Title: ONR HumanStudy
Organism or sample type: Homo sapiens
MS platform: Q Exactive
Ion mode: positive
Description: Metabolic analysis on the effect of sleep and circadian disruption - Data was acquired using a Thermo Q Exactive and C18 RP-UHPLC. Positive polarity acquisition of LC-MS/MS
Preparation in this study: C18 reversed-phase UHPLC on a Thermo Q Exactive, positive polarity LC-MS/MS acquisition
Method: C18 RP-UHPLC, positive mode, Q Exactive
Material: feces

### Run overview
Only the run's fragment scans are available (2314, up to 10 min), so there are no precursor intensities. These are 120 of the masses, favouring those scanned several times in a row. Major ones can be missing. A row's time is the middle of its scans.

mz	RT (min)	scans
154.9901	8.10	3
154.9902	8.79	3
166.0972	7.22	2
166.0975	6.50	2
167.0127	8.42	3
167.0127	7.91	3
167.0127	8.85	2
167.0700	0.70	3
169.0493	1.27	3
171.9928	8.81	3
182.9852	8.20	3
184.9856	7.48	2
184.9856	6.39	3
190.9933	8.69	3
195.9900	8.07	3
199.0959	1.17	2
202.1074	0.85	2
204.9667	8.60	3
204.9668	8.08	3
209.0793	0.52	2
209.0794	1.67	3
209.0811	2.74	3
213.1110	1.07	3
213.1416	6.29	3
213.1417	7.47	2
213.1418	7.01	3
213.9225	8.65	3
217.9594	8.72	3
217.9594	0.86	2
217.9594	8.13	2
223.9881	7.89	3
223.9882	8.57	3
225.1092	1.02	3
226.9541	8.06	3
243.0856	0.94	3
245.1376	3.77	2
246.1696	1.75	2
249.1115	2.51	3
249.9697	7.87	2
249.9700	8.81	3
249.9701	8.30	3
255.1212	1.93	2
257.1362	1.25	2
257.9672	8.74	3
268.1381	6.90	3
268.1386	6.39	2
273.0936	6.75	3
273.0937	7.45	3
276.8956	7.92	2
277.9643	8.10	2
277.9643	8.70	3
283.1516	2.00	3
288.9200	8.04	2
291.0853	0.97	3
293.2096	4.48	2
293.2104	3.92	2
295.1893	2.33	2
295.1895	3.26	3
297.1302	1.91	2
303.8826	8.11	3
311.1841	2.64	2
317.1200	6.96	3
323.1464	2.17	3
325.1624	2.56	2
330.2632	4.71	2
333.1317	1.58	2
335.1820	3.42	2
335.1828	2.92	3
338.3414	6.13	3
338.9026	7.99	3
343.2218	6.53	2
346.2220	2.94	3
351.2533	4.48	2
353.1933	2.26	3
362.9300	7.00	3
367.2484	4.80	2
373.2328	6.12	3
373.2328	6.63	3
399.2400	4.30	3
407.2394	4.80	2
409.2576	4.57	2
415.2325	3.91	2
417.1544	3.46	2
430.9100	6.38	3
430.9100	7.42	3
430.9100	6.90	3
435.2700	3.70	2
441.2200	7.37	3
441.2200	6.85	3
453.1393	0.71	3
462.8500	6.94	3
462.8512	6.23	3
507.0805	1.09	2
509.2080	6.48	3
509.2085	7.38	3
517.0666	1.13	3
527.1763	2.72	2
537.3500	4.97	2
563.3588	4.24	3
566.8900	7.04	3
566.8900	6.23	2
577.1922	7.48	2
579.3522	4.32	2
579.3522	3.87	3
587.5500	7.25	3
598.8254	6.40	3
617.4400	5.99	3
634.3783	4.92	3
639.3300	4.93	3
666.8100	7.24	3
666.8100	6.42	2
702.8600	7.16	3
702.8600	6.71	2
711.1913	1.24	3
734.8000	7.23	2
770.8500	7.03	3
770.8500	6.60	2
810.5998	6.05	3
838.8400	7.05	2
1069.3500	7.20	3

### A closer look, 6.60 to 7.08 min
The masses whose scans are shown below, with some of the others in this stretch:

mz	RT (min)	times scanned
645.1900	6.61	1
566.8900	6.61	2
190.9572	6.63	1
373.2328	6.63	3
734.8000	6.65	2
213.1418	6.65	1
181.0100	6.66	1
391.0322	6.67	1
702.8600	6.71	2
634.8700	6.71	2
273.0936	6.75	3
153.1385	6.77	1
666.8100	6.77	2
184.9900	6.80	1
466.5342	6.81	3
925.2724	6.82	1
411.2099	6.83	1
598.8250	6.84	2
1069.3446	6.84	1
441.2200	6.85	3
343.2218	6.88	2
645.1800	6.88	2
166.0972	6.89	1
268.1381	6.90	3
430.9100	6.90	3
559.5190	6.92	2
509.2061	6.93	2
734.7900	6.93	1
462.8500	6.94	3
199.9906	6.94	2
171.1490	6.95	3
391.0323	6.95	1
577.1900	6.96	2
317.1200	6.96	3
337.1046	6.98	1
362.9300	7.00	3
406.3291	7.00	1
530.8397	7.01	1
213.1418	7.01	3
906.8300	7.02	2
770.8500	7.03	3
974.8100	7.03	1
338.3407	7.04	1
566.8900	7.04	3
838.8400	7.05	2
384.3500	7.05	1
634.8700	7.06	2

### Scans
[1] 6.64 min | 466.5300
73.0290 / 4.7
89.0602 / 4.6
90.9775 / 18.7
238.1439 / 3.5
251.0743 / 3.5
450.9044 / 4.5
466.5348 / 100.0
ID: Low-mass fragments fit 89.0602 C4H9O2+, 73.0290 C3H5O2+.

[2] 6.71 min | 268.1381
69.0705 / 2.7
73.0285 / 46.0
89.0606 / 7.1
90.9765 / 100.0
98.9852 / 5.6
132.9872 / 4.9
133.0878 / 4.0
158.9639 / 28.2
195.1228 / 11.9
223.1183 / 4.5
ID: Low-mass fragments fit 89.0606 C4H9O2+, 73.0285 C3H5O2+.

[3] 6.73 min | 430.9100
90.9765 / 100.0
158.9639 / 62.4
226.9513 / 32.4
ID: Reads as salt cluster ion. Confidence 0.80.

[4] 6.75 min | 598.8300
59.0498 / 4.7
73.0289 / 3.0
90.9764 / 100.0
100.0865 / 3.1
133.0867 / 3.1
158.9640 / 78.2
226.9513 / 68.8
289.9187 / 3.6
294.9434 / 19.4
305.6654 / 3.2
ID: Reads as inorganic or metal-containing ion. Confidence 0.80.

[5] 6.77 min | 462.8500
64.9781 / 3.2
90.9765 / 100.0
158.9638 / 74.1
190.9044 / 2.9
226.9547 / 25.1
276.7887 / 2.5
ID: Likely salt cluster ion: C4H8O10Cl2Na6K+. Confidence 0.87.

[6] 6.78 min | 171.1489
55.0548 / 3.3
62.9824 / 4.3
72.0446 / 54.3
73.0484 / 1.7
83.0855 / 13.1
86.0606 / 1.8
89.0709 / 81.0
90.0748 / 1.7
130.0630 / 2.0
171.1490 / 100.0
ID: Ion C9H19N2O+, likely [M+H]+ of C9H18N2O; structure open. Confidence 0.89.
Fragment ions:
- 171.1490: C9H19N2O+ precursor
- 89.0709: C3H9N2O+ (loss of C6H10)
- 83.0855: C6H11+ (loss of C3H8N2O)
- 72.0446: C3H6NO+ (loss of C6H13N)
- 55.0548: C4H7+
Candidates for C9H18N2O [M+H]+, with the chance of each:
- 0.28 3-Cyclohexyl-1,1-dimethylurea, CN(C)C(=O)NC1CCCCC1
- 0.72 other

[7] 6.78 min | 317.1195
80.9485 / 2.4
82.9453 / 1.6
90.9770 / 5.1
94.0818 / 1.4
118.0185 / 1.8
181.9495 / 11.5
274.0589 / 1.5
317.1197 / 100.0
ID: Best ion formula, uncertain: C12H22NaO8+. Another ion of the same compound would help confirm this.

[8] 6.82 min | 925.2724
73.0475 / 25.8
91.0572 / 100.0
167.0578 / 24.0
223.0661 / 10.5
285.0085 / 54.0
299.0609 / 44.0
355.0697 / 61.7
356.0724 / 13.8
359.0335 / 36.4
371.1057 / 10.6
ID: Reads as siloxane background ion. Confidence 0.95.

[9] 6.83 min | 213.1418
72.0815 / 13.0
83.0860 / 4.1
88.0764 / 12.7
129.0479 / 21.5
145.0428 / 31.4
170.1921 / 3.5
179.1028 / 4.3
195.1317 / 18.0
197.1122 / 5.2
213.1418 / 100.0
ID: Losses from the precursor: H2O to 195.1317. Low-mass fragments fit 83.0860 C6H11+, 72.0815 C4H10N+.

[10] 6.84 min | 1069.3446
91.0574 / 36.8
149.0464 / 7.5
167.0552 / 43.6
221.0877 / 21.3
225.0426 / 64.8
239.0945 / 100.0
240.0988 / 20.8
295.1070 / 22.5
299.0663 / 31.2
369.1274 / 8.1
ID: Reads as siloxane background ion. Confidence 0.95.

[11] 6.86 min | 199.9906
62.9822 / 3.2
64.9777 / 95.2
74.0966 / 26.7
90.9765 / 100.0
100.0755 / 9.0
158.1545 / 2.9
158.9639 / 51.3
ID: Reads as inorganic or metal-containing ion. Confidence 0.80.

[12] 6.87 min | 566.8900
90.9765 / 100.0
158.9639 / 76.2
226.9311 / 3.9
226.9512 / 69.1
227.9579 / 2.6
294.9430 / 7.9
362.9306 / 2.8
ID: Reads as salt cluster ion. Confidence 0.80.

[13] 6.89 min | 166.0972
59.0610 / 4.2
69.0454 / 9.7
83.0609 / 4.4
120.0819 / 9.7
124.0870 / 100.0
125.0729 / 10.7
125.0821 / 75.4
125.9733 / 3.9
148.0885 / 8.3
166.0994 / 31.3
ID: Ion C8H12N3O+, likely [M+H]+ of C8H11N3O; structure open. This scan alone may not settle the call. Confidence 0.90.
Fragment ions:
- 124.0870: C6H10N3+ (loss of C2H2O)
- 83.0609: C4H7N2+ (loss of C4H5NO)
- 69.0454: C3H5N2+ (loss of C5H7NO)
- 59.0610: C2H7N2+
Candidates for C8H11N3O [M+H]+, with the chance of each:
- 0.07 N-(2,5-dimethylpyrimidin-4-yl)acetamide, CC(=O)Nc1nc(C)ncc1C (in silico)
- 0.05 N-(4,6-dimethylpyrimidin-2-yl)acetamide, CC(=O)Nc1nc(C)cc(C)n1
- 0.88 other

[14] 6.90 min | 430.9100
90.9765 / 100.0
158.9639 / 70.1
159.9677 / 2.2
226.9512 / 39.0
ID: Reads as salt cluster ion. Confidence 0.80.

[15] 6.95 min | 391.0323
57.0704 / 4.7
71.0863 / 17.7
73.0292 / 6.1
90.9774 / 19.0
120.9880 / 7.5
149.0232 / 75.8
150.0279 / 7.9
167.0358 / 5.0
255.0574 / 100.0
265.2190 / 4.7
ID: Low-mass fragments fit 73.0292 C3H5O2+, 71.0863 C5H11+.

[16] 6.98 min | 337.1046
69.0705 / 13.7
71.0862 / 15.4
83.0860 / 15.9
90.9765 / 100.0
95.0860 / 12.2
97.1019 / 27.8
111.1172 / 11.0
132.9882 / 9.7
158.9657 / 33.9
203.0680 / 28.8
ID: Best ion formula, uncertain: C18H18NaO5+. This spectrum alone may not be enough to confirm it.

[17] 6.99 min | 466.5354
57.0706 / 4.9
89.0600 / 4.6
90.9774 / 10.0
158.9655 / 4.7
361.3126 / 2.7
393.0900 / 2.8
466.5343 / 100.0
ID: Best ion formula, uncertain: C32H68N+. This scan alone may not settle the call.

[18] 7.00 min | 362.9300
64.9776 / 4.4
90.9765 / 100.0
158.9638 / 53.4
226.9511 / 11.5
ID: Reads as salt cluster ion. Confidence 0.97.

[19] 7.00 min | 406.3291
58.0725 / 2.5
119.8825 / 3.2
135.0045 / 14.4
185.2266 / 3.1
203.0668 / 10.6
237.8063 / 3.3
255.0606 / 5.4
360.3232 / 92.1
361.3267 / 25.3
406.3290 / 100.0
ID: [M+H]+ of C25H43NO3; a weak lead is 2-(hexadecylamino)-3-(4-hydroxyphenyl)propanoic acid, CCCCCCCCCCCCCCCCNC(Cc1ccc(O)cc1)C(=O)O or something close to it. This scan alone may not settle the call. Confidence 0.52.
Fragment ions:
- 406.3290: C25H44NO3+ precursor
- 360.3232: C24H42NO+ (loss of CH2O2)

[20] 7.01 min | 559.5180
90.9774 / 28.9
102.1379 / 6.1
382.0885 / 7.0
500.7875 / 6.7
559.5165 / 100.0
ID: Reads as inorganic or metal-containing ion. This scan alone may not settle the call. Confidence 0.70.

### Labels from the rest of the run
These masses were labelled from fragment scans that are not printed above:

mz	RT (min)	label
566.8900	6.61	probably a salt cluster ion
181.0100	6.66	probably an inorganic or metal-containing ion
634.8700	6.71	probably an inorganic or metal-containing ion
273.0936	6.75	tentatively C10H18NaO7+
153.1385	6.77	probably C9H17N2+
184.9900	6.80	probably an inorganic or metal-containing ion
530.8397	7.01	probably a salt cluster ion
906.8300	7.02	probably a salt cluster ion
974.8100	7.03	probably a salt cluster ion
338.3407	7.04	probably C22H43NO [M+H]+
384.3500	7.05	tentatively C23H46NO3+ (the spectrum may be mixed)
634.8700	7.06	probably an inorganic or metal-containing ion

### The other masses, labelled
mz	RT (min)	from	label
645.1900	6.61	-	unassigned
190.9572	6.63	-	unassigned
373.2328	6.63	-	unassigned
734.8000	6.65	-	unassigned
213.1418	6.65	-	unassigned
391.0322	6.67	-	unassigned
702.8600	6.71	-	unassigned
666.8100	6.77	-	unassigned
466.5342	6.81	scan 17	tentatively C32H68N+
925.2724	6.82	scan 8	probably a siloxane background ion
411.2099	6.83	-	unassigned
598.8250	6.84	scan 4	probably an inorganic or metal-containing ion
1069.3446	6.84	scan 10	probably a siloxane background ion
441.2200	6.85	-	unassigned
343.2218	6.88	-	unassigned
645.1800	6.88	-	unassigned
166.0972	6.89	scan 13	probably C8H11N3O [M+H]+
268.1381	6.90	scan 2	unassigned
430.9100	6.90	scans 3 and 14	probably a salt cluster ion
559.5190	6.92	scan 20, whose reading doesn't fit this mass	unassigned
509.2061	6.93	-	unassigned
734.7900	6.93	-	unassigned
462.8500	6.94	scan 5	probably a salt cluster ion
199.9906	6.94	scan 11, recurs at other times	probably an inorganic or metal-containing ion (perhaps background, or a peak's tail)
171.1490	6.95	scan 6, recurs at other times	probably C9H18N2O [M+H]+ (perhaps background, or a peak's tail)
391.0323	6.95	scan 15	unassigned
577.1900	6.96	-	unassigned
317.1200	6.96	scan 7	tentatively C12H22NaO8+
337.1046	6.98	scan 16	tentatively C18H18NaO5+
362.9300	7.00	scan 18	probably a salt cluster ion
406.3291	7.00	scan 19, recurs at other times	tentatively 2-(hexadecylamino)-3-(4-hydroxyphenyl)propanoic acid or an isomer, C25H43NO3 [M+H]+ (perhaps background, or a peak's tail)
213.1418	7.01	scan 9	unassigned
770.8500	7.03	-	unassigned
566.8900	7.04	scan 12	probably a salt cluster ion
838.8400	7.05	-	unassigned